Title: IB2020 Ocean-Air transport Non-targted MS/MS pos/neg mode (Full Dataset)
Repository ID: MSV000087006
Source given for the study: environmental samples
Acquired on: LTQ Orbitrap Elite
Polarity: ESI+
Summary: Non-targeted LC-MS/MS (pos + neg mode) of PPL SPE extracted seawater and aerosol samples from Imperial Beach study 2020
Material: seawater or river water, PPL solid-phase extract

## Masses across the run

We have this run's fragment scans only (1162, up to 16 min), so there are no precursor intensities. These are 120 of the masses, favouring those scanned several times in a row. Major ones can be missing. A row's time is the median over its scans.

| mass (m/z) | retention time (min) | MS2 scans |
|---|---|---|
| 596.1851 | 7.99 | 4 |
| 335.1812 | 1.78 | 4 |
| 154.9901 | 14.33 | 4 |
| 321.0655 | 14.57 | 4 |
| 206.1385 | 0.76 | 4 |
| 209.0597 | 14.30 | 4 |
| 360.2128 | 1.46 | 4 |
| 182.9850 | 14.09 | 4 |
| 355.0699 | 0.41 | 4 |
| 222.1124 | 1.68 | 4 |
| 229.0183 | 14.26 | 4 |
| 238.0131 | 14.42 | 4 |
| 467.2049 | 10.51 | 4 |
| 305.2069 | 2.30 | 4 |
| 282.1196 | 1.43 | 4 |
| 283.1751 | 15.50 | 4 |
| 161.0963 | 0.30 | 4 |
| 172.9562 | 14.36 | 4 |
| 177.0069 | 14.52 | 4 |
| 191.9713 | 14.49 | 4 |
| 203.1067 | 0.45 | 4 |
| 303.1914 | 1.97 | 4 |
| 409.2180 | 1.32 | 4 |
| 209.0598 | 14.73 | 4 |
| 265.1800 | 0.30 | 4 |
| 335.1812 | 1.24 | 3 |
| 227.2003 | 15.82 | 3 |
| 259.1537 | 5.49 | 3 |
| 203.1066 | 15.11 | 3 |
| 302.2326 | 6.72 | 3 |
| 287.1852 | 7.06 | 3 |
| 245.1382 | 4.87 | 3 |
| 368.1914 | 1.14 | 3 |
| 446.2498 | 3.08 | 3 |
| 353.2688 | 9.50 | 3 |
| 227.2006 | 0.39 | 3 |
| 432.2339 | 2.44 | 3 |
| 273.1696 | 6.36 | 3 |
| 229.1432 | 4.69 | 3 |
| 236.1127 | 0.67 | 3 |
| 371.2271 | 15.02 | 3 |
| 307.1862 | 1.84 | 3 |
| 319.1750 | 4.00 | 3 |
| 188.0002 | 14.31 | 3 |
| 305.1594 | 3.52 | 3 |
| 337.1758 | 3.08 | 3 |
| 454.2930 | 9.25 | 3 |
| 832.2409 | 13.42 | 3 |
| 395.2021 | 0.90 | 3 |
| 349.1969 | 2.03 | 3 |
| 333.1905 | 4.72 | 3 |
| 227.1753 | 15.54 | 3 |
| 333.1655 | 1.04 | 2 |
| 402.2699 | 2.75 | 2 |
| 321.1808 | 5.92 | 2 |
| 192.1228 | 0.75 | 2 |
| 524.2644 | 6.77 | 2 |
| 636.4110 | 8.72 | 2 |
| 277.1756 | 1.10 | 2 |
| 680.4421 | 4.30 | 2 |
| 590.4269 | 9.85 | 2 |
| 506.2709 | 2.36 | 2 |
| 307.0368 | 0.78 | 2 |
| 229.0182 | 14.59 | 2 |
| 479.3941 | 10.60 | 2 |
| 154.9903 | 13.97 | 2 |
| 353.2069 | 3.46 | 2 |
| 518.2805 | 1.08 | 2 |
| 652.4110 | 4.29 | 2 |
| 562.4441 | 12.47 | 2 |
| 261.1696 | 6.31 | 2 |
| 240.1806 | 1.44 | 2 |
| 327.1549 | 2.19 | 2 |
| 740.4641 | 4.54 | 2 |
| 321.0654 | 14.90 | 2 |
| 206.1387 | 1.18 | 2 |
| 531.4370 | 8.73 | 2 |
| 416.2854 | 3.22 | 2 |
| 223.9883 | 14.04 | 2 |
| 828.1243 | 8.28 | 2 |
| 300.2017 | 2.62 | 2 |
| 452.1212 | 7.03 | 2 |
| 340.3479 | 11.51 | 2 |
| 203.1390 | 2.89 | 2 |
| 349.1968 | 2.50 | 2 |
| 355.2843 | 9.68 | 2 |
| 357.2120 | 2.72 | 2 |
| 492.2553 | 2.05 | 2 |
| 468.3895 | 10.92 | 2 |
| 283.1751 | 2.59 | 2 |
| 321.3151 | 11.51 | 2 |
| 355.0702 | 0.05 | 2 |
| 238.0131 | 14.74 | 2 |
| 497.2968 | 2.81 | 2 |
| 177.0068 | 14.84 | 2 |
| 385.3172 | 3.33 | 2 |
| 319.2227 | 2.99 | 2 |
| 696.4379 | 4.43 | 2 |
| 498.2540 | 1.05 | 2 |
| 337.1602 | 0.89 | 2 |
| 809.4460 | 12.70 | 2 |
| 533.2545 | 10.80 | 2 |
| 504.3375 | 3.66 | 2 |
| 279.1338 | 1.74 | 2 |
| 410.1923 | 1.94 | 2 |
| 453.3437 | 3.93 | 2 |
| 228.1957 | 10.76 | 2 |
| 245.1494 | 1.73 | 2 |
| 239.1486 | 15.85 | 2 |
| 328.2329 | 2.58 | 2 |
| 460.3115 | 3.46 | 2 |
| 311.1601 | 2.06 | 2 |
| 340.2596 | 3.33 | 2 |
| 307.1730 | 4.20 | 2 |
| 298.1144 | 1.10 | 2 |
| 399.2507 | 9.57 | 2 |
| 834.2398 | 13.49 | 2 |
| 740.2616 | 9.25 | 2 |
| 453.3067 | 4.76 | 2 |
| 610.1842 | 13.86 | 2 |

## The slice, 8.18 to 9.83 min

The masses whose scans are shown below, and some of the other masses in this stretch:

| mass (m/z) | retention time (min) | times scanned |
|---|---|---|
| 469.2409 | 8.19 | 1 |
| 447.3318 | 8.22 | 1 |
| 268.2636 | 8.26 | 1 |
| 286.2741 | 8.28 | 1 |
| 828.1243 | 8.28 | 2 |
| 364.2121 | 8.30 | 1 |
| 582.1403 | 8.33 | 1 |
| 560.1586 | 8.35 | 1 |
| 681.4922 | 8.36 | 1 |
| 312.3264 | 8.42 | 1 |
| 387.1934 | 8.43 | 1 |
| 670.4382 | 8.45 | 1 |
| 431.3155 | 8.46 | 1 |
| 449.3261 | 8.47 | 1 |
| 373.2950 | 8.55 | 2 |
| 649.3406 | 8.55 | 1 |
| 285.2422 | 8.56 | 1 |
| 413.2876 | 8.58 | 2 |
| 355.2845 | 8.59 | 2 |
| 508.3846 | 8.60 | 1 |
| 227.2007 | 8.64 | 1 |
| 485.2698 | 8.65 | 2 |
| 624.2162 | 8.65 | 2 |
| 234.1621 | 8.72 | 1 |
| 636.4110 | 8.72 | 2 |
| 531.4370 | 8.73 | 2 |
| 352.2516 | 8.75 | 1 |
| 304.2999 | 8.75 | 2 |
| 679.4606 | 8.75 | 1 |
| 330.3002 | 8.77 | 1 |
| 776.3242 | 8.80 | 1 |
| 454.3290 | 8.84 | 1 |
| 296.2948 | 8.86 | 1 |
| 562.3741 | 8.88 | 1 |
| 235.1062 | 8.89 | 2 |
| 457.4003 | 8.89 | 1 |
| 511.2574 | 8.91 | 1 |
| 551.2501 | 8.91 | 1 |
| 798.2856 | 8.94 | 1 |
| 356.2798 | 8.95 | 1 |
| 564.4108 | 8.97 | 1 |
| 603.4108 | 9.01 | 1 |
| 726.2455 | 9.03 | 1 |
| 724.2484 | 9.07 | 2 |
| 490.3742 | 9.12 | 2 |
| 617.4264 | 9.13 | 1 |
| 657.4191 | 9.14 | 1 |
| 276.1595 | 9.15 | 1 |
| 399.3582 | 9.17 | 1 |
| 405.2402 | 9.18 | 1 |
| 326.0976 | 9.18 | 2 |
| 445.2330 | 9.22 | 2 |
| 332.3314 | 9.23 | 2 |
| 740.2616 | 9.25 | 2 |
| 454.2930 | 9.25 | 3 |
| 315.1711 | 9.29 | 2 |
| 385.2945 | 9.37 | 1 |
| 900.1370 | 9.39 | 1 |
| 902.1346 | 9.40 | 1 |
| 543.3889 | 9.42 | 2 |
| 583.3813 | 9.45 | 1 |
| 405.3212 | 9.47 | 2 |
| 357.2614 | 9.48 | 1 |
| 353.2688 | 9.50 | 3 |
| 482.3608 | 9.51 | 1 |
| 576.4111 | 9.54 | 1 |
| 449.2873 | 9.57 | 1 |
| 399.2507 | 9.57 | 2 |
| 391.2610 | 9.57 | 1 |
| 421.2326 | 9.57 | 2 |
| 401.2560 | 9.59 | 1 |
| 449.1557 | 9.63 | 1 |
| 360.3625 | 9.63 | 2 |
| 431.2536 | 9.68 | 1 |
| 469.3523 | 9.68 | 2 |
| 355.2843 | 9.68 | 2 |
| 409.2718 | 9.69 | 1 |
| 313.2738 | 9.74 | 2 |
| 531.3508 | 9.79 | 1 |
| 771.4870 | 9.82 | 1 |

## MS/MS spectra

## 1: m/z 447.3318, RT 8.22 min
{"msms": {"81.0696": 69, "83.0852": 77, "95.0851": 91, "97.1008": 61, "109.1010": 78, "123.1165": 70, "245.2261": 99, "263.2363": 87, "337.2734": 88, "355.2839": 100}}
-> Ranked ion formulas (unconfirmed): C24H47O7+ 0.74. If right, neutral C24H46O7, [M+H]+. Assuming C24H47O7+: fragments: 355.2839 C21H39O4+, 337.2734 C21H37O3+, 245.2261 C18H29+, 123.1165 C9H15+, 109.1010 C8H13+, 97.1008 C7H13+, 95.0851 C7H11+, 83.0852 C6H11+, 81.0696 C6H9+. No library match.

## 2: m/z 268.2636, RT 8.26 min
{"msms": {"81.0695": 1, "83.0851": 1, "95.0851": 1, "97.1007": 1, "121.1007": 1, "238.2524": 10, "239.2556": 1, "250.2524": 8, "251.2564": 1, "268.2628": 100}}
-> Composition C17H34NO+; not identified further.
Fragment ions:
  81.0695 C6H9+ loss of C11H25NO
  83.0851 C6H11+ loss of C11H23NO
  95.0851 C7H11+ loss of C10H23NO
  97.1007 C7H13+ loss of C10H21NO
  121.1007 C9H13+
  238.2524 C16H32N+ loss of CH2O
  250.2524 C17H32N+ loss of H2O
  268.2628 C17H34NO+ precursor

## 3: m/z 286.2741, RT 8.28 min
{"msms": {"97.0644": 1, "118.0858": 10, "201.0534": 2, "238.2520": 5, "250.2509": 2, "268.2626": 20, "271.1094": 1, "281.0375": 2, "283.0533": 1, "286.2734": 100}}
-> A weak lead: SPB 17:1;O2, C17H35NO2, [M+H]+.
Fragment ions:
  97.0644 C6H9O+
  118.0858 C5H12NO2+ loss of C12H24
  238.2520 C16H32N+ loss of CH4O2
  250.2509 C17H32N+ loss of 2 H2O
  268.2626 C17H34NO+ loss of H2O
  286.2734 C17H36NO2+ precursor

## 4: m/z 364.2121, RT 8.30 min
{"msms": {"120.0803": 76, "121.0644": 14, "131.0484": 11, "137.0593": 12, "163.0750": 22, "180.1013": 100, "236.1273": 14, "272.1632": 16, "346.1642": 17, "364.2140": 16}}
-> C20H30NO5+; most likely C20H29NO5 as [M+H]+. No structure assigned. Likely class: Carboxylic acids and derivatives.
Fragment ions:
  120.0803 C8H10N+
  121.0644 C8H9O+
  131.0484 C9H7O+
  137.0593 C8H9O2+
  163.0750 C10H11O2+
  180.1013 C10H14NO2+ loss of C10H16O3
  236.1273 C13H18NO3+ loss of C7H12O2
  272.1632 C17H22NO2+ loss of C3H8O3
  364.2140 C20H30NO5+ precursor

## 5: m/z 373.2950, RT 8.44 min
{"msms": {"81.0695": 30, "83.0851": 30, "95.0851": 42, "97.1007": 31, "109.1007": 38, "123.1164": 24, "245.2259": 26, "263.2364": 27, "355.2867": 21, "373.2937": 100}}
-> A weak lead: MG 18:1;O, C21H40O5, [M+H]+.
Fragment ions:
  81.0695 C6H9+
  83.0851 C6H11+
  95.0851 C7H11+
  97.1007 C7H13+
  109.1007 C8H13+
  123.1164 C9H15+
  245.2259 C18H29+
  263.2364 C18H31O+
  373.2937 C21H41O5+ precursor

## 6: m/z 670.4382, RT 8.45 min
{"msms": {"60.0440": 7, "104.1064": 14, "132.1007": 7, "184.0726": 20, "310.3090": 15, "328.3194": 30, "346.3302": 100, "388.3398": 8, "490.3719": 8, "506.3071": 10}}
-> Losses from the precursor: C12H20O10 to 346.3302. Fragments with one fitting formula: 104.1064 C5H14NO+, 60.0440 C2H6NO+. No confident formula. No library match.

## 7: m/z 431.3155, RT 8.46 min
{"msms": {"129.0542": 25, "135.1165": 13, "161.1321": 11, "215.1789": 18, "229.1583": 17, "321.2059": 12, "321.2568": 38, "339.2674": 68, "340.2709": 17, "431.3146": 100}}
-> Composition C27H43O4+; not identified further. Likely class: Steroids and steroid derivatives.
Fragment ions:
  129.0542 C6H9O3+
  135.1165 C10H15+
  161.1321 C12H17+
  215.1789 C16H23+
  229.1583 C16H21O+
  321.2059 C19H29O4+ loss of C8H14
  321.2568 C24H33+
  339.2674 C24H35O+ loss of C3H8O3
  431.3146 C27H43O4+ precursor

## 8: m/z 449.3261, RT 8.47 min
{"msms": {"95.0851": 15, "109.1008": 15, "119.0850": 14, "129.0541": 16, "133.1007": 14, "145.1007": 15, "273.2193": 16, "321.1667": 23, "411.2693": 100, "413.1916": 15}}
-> Best ion formula, uncertain: C27H45O5+.

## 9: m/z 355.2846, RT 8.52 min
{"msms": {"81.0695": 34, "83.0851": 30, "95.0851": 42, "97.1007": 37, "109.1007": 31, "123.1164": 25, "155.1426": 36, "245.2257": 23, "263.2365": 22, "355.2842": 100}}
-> Appears at about the same time as scan 5, and together they fit one molecule, C21H40O5, as [M+H]+ there and [M+H-H2O]+ here. So this ion is probably C21H39O4+.
Fragment ions:
  81.0695 C6H9+
  83.0851 C6H11+
  95.0851 C7H11+
  97.1007 C7H13+
  109.1007 C8H13+
  123.1164 C9H15+
  155.1426 C10H19O+
  245.2257 C18H29+
  263.2365 C18H31O+ loss of C3H8O3
  355.2842 C21H39O4+ precursor

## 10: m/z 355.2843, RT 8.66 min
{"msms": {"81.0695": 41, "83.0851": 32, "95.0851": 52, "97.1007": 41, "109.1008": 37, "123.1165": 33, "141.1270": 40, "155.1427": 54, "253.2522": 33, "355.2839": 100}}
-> This mass peaks at the same time as that of scan 5, and together they fit one molecule, C21H40O5, as [M+H]+ there and [M+H-H2O]+ here. That would make the ion C21H39O4+.
Fragment ions:
  81.0695 C6H9+
  83.0851 C6H11+
  95.0851 C7H11+
  97.1007 C7H13+
  109.1008 C8H13+
  123.1165 C9H15+
  141.1270 C9H17O+
  155.1427 C10H19O+
  253.2522 C17H33O+ loss of C4H6O3
  355.2839 C21H39O4+ precursor

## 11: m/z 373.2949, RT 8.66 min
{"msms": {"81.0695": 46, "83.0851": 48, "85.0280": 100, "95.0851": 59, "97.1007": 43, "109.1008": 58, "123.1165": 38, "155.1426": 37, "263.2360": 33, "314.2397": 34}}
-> A weak lead: MG 18:1;O, C21H40O5, [M+H]+.
Fragment ions:
  81.0695 C6H9+
  83.0851 C6H11+
  85.0280 C4H5O2+
  95.0851 C7H11+
  97.1007 C7H13+
  109.1008 C8H13+
  123.1165 C9H15+
  155.1426 C10H19O+
  263.2360 C18H31O+

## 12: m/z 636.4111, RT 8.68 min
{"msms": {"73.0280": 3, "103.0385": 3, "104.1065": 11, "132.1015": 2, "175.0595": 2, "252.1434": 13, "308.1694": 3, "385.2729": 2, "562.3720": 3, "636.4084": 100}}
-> Ranked ion formulas (unconfirmed): C35H58NO9+ 0.79. Assuming C35H58NO9+: assigned ions: 562.3720 C32H52NO7+, 385.2729 C25H37O3+, 308.1694 C13H26NO7+, 252.1434 C10H22NO6+, 175.0595 C7H11O5+, 103.0385 C4H7O3+, 73.0280 C3H5O2+. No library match.

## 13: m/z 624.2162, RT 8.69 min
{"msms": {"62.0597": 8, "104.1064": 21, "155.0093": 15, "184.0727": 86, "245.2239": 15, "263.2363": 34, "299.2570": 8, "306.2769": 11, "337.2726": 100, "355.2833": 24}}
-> Fragments with one fitting formula: 104.1064 C5H14NO+, 62.0597 C2H8NO+. No confident formula. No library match.

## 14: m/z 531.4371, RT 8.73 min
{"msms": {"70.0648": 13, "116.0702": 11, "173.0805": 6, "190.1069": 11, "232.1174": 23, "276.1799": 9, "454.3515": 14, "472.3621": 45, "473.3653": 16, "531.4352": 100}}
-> Losses from the precursor: C3H9N to 472.3621. Fragments with one fitting formula: 116.0702 C5H10NO2+, 70.0648 C4H8N+. No confident formula. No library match.

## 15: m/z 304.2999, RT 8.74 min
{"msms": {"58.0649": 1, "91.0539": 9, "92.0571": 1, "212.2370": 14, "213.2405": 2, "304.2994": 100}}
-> [M]+ of C21H38N: Benzododecinium, CCCCCCCCCCCC[N+](C)(C)Cc1ccccc1, or an isomer much like it. Likely class: Benzene and substituted derivatives.
Fragment ions:
  58.0649 C3H8N+
  91.0539 C7H7+
  212.2370 C14H30N+ loss of C7H8
  304.2994 C21H38N+ precursor

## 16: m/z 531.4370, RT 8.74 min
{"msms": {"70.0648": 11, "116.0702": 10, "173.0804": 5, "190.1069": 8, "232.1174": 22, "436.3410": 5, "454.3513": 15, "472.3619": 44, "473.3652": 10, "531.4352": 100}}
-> Losses from the precursor: C3H9N to 472.3619. Ranked ion formulas (unconfirmed): C29H59N2O6+ 0.77. Assuming C29H59N2O6+: assigned ions: 472.3619 C26H50NO6+, 454.3513 C26H48NO5+, 436.3410 C26H46NO4+, 232.1174 C10H18NO5+, 190.1069 C8H16NO4+, 173.0804 C8H13O4+, 116.0702 C5H10NO2+, 70.0648 C4H8N+. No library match.

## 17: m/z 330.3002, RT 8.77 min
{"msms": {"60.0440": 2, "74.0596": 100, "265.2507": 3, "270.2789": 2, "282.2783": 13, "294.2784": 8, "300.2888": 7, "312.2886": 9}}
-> Composition C19H40NO3+; not identified further.
Fragment ions:
  74.0596 C3H8NO+
  282.2783 C18H36NO+ loss of CH4O2
  294.2784 C19H36NO+ loss of 2 H2O
  300.2888 C18H38NO2+ loss of CH2O
  312.2886 C19H38NO2+ loss of H2O

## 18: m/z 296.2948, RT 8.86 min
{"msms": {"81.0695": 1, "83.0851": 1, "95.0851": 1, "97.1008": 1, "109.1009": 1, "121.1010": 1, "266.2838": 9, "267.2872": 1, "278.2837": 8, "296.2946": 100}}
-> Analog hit: SPB 17:1;O2 | [M+H-H2O]+ | delta +28.0313 | +C2H4. 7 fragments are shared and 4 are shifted. That gives C19H38NO+. Most simply C2H4 more (chain two carbons longer, or two methyls), position undetermined. The link is tentative.
Fragment ions:
  81.0695 C6H9+
  83.0851 C6H11+
  95.0851 C7H11+
  97.1008 C7H13+ loss of C12H25NO
  109.1009 C8H13+ loss of C11H25NO
  121.1010 C9H13+
  266.2838 C18H36N+ loss of CH2O
  278.2837 C19H36N+ loss of H2O
  296.2946 C19H38NO+ precursor

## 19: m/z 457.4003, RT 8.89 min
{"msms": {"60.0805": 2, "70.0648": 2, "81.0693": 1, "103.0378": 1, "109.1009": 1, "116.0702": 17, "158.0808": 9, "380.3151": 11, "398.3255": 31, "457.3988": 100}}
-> Composition C26H53N2O4+; not identified further.
Fragment ions:
  60.0805 C3H10N+
  70.0648 C4H8N+
  81.0693 C6H9+
  109.1009 C8H13+
  116.0702 C5H10NO2+
  158.0808 C7H12NO3+
  380.3151 C23H42NO3+
  398.3255 C23H44NO4+ loss of C3H9N
  457.3988 C26H53N2O4+ precursor

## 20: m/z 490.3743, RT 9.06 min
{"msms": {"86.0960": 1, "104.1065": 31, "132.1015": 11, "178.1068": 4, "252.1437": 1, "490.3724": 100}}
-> Likely LDGCC 16:0, CCCCCCCCCCCCCCCC(=O)OCC(O)COC(OCC[N+](C)(C)C)C(=O)[O-] or a close isomer (C26H51NO7, [M+H]+).
Fragment ions:
  104.1065 C5H14NO+
  132.1015 C6H14NO2+
  178.1068 C7H16NO4+
  490.3724 C26H52NO7+ precursor

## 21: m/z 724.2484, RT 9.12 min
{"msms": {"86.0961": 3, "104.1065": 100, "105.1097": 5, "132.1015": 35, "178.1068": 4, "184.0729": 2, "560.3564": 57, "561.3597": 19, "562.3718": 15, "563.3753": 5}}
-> Fragments with one fitting formula: 132.1015 C6H14NO2+, 104.1065 C5H14NO+. No confident formula. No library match.

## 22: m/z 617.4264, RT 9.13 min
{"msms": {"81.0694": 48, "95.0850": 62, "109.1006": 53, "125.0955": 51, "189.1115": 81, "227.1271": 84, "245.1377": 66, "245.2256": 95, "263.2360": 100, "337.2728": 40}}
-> Ranked ion formulas (unconfirmed): C33H61O10+ 0.81. If right, neutral C33H60O10, [M+H]+. Assuming C33H61O10+: peaks explained: 337.2728 C21H37O3+, 263.2360 C18H31O+, 245.2256 C18H29+, 245.1377 C12H21O5+, 227.1271 C12H19O4+, 189.1115 C9H17O4+, 125.0955 C8H13O+, 109.1006 C8H13+, 95.0850 C7H11+, 81.0694 C6H9+. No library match.

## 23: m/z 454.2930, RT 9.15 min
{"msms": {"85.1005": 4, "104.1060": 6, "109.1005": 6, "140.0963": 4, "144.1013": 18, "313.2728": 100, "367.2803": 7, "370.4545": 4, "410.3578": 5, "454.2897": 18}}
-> Lipid: LPE 16:0 (C21H44NO7P, [M+H]+).
Fragment ions:
  85.1005 C6H13+
  109.1005 C8H13+
  144.1013 C7H14NO2+
  313.2728 C19H37O3+ loss of C2H8NO4P
  454.2897 C21H45NO7P+ precursor

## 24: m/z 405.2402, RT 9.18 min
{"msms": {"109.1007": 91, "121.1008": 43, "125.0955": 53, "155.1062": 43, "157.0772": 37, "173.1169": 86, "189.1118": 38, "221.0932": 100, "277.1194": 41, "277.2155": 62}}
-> Composition C25H34NaO3+; not identified further. This ion alone may not settle the call.
Fragment ions:
  109.1007 C8H13+
  121.1008 C9H13+
  125.0955 C8H13O+
  155.1062 C9H15O2+
  173.1169 C9H17O3+
  221.0932 C14H14NaO+ loss of C11H20O2
  277.1194 C17H18NaO2+ loss of C8H16O
  277.2155 C18H29O2+ loss of C7H5NaO

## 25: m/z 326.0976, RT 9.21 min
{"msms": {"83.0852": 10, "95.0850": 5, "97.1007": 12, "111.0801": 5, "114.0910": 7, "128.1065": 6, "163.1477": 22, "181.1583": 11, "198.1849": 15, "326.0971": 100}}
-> Fragments with one fitting formula: 128.1065 C7H14NO+, 114.0910 C6H12NO+, 111.0801 C7H11O+, 97.1007 C7H13+, 95.0850 C7H11+, 83.0852 C6H11+. No confident formula. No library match.

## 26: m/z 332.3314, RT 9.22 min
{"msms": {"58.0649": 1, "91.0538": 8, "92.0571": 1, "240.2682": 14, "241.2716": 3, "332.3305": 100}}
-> [M]+ of C23H42N: Benzyl-dimethyl-tetradecylammonium, CCCCCCCCCCCCCC[N+](C)(C)Cc1ccccc1, or an isomer much like it. Likely class: Benzene and substituted derivatives.
Fragment ions:
  58.0649 C3H8N+
  91.0538 C7H7+
  240.2682 C16H34N+ loss of C7H8
  332.3305 C23H42N+ precursor

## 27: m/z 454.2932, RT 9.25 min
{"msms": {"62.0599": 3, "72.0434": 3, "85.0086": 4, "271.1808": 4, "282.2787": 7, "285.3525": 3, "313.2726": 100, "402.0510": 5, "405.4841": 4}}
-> lysophosphatidylethanolamine; LPE 16:0; C21H44NO7P; [M+H]+. Branching and the place of the chain on the backbone are not determined.
Fragment ions:
  282.2787 C18H36NO+ loss of C3H9O6P
  313.2726 C19H37O3+ loss of C2H8NO4P

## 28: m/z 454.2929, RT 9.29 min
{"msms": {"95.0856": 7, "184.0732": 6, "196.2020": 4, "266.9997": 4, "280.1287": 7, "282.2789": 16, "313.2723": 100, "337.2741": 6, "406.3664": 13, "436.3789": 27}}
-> Composition C21H45NO7P+; not identified further. Likely class: Glycerophospholipids.
Fragment ions:
  95.0856 C7H11+
  184.0732 C5H15NO4P+
  280.1287 C11H23NO5P+ loss of C10H22O2
  282.2789 C18H36NO+ loss of C3H9O6P
  313.2723 C19H37O3+ loss of C2H8NO4P

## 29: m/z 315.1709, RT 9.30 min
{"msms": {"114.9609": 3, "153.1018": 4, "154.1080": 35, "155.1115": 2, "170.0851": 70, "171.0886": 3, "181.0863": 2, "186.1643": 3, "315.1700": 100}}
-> Fragments with one fitting formula: 154.1080 C6H12N5+, 153.1018 C8H13N2O+. No confident formula. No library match.

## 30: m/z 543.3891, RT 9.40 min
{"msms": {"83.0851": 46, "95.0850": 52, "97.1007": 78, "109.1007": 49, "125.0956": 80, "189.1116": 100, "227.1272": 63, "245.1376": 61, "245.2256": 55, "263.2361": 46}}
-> Best ion formula, uncertain: C30H55O8+.
Fragment ions:
  83.0851 C6H11+
  95.0850 C7H11+
  97.1007 C7H13+
  109.1007 C8H13+
  125.0956 C8H13O+
  189.1116 C9H17O4+
  227.1272 C12H19O4+
  245.1376 C12H21O5+
  245.2256 C18H29+
  263.2361 C18H31O+

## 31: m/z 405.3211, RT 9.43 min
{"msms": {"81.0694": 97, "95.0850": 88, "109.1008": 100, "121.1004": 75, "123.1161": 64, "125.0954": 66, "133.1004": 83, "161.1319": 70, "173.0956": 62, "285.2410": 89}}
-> Best ion formula, uncertain: C22H45O6+.
Possible structures for C22H44O6 [M+H]+ (probability):
  3,5,10,14,15-pentahydroxy-12,16-dimethylicosan-2-one, CCCCC(C)C(O)C(O)CC(C)CC(O)CCCCC(O)CC(O)C(C)=O: 20%
  1,3-dihydroxypropan-2-yl 9-hydroxy-10-methoxyoctadecanoate, CCCCCCCCC(OC)C(O)CCCCCCCC(=O)OC(CO)CO: 6%
  2,5,10,14,15-pentahydroxy-12,16-dimethylicosan-3-one, CCCCC(C)C(O)C(O)CC(C)CC(O)CCCCC(O)CC(=O)C(C)O: 4%
  something else: 70%
Fragment ions:
  81.0694 C6H9+
  95.0850 C7H11+
  109.1008 C8H13+
  121.1004 C9H13+
  123.1161 C9H15+
  125.0954 C8H13O+
  133.1004 C10H13+
  161.1319 C12H17+
  173.0956 C12H13O+
  285.2410 C17H33O3+ loss of C5H12O3

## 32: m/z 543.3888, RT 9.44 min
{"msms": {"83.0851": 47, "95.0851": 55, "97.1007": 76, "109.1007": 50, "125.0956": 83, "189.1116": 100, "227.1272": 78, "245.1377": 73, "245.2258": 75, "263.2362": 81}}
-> Best ion formula, uncertain: C30H55O8+.
Fragment ions:
  83.0851 C6H11+
  95.0851 C7H11+
  97.1007 C7H13+
  109.1007 C8H13+
  125.0956 C8H13O+
  189.1116 C9H17O4+
  227.1272 C12H19O4+
  245.1377 C12H21O5+
  245.2258 C18H29+
  263.2362 C18H31O+

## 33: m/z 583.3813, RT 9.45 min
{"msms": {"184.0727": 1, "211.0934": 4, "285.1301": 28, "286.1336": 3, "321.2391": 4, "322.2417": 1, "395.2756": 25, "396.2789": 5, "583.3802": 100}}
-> No confident formula. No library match.

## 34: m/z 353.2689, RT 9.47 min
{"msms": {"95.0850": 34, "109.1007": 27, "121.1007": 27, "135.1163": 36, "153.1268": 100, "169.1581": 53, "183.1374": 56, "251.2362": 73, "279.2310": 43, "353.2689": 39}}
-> Level 3: related to the [M+H-H2O]+ ion of 8-hydroxy-8-(3-octyloxiran-2-yl)octanoic acid, CCCCCCCCC1OC1C(O)CCCCCCC(=O)O, with +C3H4O (+56.0262 Da). (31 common, 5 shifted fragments) Ion formula C21H37O4+. The scaffold is a hypothesis.
Fragment ions:
  95.0850 C7H11+
  109.1007 C8H13+
  121.1007 C9H13+
  135.1163 C10H15+
  153.1268 C10H17O+
  183.1374 C11H19O2+ loss of C10H18O2
  251.2362 C17H31O+ loss of C4H6O3
  279.2310 C18H31O2+ loss of C3H6O2
  353.2689 C21H37O4+ precursor

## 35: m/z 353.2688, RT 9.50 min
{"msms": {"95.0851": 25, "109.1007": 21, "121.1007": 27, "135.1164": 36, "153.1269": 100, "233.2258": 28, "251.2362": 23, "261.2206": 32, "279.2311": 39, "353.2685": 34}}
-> A weak lead: MG 18:2;O, C21H38O5, [M+H-H2O]+.
Fragment ions:
  95.0851 C7H11+
  109.1007 C8H13+
  121.1007 C9H13+
  135.1164 C10H15+
  153.1269 C10H17O+
  233.2258 C17H29+ loss of C4H8O4
  251.2362 C17H31O+ loss of C4H6O3
  261.2206 C18H29O+ loss of C3H8O3
  279.2311 C18H31O2+ loss of C3H6O2
  353.2685 C21H37O4+ precursor

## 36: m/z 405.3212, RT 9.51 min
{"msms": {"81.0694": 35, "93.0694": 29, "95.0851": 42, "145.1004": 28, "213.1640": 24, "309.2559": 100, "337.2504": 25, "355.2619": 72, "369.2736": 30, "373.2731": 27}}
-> Best ion formula, uncertain: C22H45O6+. This ion alone may not settle the call.
Fragment ions:
  81.0694 C6H9+
  93.0694 C7H9+
  95.0851 C7H11+
  145.1004 C11H13+

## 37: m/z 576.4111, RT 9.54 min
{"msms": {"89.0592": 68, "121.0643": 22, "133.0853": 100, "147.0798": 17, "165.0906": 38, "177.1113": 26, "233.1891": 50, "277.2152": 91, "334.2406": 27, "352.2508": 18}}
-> C30H58NO9+; most likely C30H54O9 as [M+NH4]+. No structure assigned.
Possible structures for C30H54O9 [M+NH4]+ (probability):
  Anapoe-X-114, CC(C)(C)CC(C)(C)c1ccc(OCCOCCOCCOCCOCCOCCOCCOCCO)cc1: 53%
  CCCCCCCCc1ccc(OCCOCCOCCOCCOCCOCCOCCOCCO)cc1: 11%
  something else: 36%
Fragment ions:
  89.0592 C4H9O2+
  121.0643 C8H9O+
  133.0853 C6H13O3+
  147.0798 C10H11O+
  165.0906 C10H13O2+
  177.1113 C8H17O4+
  233.1891 C16H25O+
  277.2152 C18H29O2+

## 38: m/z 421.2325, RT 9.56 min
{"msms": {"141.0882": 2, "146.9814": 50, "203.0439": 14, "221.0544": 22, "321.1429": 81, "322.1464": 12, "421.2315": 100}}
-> C18H39NaO7P+; most likely C18H39O7P as [M+Na]+. No structure assigned. Likely class: Organic phosphoric acids and derivatives.
Possible structures for C18H39O7P [M+Na]+ (probability):
  Tri(butoxyethyl)phosphate, CCCCOCCOP(=O)(OCCOCCCC)OCCOCCCC: 17%
  something else: 83%
Fragment ions:
  146.9814 C2H5NaO4P+
  203.0439 C6H13NaO4P+
  221.0544 C6H15NaO5P+
  321.1429 C12H27NaO6P+ loss of C6H12O
  421.2315 C18H39NaO7P+ precursor

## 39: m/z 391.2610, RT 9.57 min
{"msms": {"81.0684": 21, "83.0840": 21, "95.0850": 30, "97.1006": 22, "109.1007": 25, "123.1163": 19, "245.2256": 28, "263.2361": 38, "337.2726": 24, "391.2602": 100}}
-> Fragments with one fitting formula: 123.1163 C9H15+, 109.1007 C8H13+, 97.1006 C7H13+, 95.0850 C7H11+. Ranked ion formulas (unconfirmed): C20H40O5P+ 0.30. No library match.

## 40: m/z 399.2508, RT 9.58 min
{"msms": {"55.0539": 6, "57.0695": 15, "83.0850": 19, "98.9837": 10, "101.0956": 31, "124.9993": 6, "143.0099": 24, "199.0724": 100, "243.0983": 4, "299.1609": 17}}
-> Appears at about the same time as scan 38, and the two masses fit one molecule, C18H39O7P, as [M+Na]+ there and [M+H]+ here. [M+H]+ of Tri(butoxyethyl)phosphate (C18H39O7P); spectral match. CCCCOCCOP(=O)(OCCOCCCC)OCCOCCCC. Compound class: Organic acids and derivatives / Organic phosphoric acids and derivatives.
Fragment ions:
  57.0695 C4H9+
  83.0850 C6H11+
  98.9837 H4O4P+
  101.0956 C6H13O+
  124.9993 C2H6O4P+
  143.0099 C2H8O5P+
  199.0724 C6H16O5P+
  243.0983 C8H20O6P+ loss of C10H20O
  299.1609 C12H28O6P+ loss of C6H12O

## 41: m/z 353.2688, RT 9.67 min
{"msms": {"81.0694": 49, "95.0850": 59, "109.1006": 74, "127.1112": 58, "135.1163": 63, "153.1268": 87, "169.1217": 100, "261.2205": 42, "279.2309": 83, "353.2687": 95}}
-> A weak lead: MG 18:2;O, C21H38O5, [M+H-H2O]+.
Fragment ions:
  81.0694 C6H9+
  95.0850 C7H11+
  109.1006 C8H13+
  127.1112 C8H15O+
  135.1163 C10H15+
  153.1268 C10H17O+
  169.1217 C10H17O2+ loss of C11H20O2
  261.2205 C18H29O+ loss of C3H8O3
  279.2309 C18H31O2+ loss of C3H6O2
  353.2687 C21H37O4+ precursor

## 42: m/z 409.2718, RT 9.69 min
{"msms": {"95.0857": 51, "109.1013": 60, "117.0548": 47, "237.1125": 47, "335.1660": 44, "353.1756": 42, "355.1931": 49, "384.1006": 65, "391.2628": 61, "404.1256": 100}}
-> Best ion formula, uncertain: C25H38NaO3+. This ion alone may not settle the call.

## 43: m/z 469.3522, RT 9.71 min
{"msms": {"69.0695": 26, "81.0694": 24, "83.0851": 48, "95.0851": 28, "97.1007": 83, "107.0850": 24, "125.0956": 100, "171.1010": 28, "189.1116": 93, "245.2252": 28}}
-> Best ion formula, uncertain: C27H49O6+. This ion alone may not settle the call.
Fragment ions:
  69.0695 C5H9+
  81.0694 C6H9+
  83.0851 C6H11+
  95.0851 C7H11+
  97.1007 C7H13+
  107.0850 C8H11+
  125.0956 C8H13O+
  171.1010 C9H15O3+
  189.1116 C9H17O4+
  245.2252 C18H29+

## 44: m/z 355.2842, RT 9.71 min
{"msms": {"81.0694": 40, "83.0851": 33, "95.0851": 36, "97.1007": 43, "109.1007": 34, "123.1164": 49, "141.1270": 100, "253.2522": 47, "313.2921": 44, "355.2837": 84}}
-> Composition C21H39O4+; not identified further.
Fragment ions:
  81.0694 C6H9+
  83.0851 C6H11+
  95.0851 C7H11+
  97.1007 C7H13+
  109.1007 C8H13+
  123.1164 C9H15+
  141.1270 C9H17O+
  253.2522 C17H33O+ loss of C4H6O3
  355.2837 C21H39O4+ precursor

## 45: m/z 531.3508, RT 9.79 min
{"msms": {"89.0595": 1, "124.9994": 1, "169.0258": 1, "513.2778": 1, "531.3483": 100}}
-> C26H52NaO9+; most likely C26H52O9 as [M+Na]+. No structure assigned. This ion alone may not settle the call.
Fragment ions:
  89.0595 C4H9O2+
  531.3483 C26H52NaO9+ precursor

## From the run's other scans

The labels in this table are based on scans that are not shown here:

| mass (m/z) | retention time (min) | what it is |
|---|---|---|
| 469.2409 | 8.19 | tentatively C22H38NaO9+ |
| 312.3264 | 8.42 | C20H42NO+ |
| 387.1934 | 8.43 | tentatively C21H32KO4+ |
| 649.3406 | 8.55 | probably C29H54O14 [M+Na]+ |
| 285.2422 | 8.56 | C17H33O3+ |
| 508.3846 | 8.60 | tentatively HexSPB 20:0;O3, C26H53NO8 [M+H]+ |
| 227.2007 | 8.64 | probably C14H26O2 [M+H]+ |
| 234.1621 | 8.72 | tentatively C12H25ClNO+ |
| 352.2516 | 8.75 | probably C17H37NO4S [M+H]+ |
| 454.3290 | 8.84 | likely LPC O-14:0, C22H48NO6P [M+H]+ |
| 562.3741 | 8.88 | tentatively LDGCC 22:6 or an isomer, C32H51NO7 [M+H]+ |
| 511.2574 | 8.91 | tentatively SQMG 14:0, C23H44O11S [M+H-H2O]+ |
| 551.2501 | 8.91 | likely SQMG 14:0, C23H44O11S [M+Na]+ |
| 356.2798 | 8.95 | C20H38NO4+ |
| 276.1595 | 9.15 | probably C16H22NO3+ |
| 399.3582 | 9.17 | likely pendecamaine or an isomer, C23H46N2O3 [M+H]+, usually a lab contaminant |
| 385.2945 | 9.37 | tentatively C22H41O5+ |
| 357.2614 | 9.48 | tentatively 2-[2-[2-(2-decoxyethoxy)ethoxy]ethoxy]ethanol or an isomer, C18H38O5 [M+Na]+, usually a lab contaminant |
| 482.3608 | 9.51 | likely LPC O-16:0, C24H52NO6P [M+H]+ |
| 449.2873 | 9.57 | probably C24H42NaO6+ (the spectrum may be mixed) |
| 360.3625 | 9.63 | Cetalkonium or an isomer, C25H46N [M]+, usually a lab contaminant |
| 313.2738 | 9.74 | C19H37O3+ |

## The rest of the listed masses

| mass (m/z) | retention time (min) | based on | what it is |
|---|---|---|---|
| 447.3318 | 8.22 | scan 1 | unknown |
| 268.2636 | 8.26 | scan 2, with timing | probably [M+H-H2O]+ of the molecule that gives 286.2741 (tentatively SPB 17:1;O2) |
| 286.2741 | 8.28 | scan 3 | tentatively SPB 17:1;O2, C17H35NO2 [M+H]+ |
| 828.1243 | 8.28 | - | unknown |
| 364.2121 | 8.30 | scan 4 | probably C20H29NO5 [M+H]+ |
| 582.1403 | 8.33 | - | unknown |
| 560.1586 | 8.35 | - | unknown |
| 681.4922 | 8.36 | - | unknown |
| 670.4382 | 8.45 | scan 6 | unknown |
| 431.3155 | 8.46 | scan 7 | C27H43O4+ |
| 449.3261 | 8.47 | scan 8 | tentatively C27H45O5+ |
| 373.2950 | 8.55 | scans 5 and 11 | tentatively MG 18:1;O, C21H40O5 [M+H]+ |
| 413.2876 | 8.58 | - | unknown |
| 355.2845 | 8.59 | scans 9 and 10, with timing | probably [M+H-H2O]+ of the molecule that gives 373.2950 (tentatively MG 18:1;O) |
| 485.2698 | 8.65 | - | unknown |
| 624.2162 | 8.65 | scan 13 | unknown |
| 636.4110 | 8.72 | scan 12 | unknown |
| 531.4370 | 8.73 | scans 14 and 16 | unknown |
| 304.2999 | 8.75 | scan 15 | Benzododecinium or an isomer, C21H38N [M]+, usually a lab contaminant |
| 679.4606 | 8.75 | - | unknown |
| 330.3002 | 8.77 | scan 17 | C19H40NO3+ |
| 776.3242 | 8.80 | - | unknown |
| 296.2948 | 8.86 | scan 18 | C19H38NO+ |
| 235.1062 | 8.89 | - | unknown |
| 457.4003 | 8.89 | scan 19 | C26H53N2O4+ |
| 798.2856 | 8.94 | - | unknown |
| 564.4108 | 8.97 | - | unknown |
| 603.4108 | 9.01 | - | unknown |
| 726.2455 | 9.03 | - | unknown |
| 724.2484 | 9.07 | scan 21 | unknown |
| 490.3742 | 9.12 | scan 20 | likely LDGCC 16:0 or an isomer, C26H51NO7 [M+H]+ |
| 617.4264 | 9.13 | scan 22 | unknown |
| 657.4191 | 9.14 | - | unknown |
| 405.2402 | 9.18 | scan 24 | probably C25H34NaO3+ |
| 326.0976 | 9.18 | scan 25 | unknown |
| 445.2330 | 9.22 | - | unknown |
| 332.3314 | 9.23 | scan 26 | Benzyl-dimethyl-tetradecylammonium or an isomer, C23H42N [M]+, usually a lab contaminant |
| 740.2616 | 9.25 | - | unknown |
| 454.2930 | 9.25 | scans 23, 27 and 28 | LPE 16:0, C21H44NO7P [M+H]+ |
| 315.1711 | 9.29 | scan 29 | unknown |
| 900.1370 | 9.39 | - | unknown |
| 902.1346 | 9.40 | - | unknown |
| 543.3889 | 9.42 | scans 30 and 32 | tentatively C30H55O8+ |
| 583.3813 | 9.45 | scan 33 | unknown |
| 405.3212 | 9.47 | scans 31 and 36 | tentatively C22H45O6+ |
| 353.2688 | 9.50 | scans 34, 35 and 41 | tentatively MG 18:2;O, C21H38O5 [M+H-H2O]+ |
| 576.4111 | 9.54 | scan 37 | probably C30H54O9 [M+NH4]+ |
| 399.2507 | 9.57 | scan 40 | putatively Tri(butoxyethyl)phosphate, C18H39O7P [M+H]+, usually a lab contaminant |
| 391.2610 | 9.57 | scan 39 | unknown |
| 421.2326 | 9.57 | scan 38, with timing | probably [M+Na]+ of the molecule that gives 399.2507 (putatively Tri(butoxyethyl)phosphate), usually a lab contaminant |
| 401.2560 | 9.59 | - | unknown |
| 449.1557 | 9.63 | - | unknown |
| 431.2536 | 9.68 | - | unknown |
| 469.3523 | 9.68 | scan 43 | tentatively C27H49O6+ |
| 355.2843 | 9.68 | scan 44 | C21H39O4+ |
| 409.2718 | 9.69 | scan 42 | tentatively C25H38NaO3+ |
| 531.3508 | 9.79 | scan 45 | probably C26H52O9 [M+Na]+ |
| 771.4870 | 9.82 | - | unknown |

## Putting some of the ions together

- At 8.28 min, 2 masses probably come from one molecule, tentatively SPB 17:1;O2 (C17H35NO2): 286.2741 [M+H]+ and 268.2636 [M+H-H2O]+.
- At 8.55 min, 2 masses probably come from one molecule, tentatively MG 18:1;O (C21H40O5): 373.2950 [M+H]+ and 355.2845 [M+H-H2O]+.
- At 9.57 min, 2 masses probably come from one molecule, putatively Tri(butoxyethyl)phosphate (C18H39O7P), usually a lab contaminant: 399.2507 [M+H]+ and 421.2326 [M+Na]+.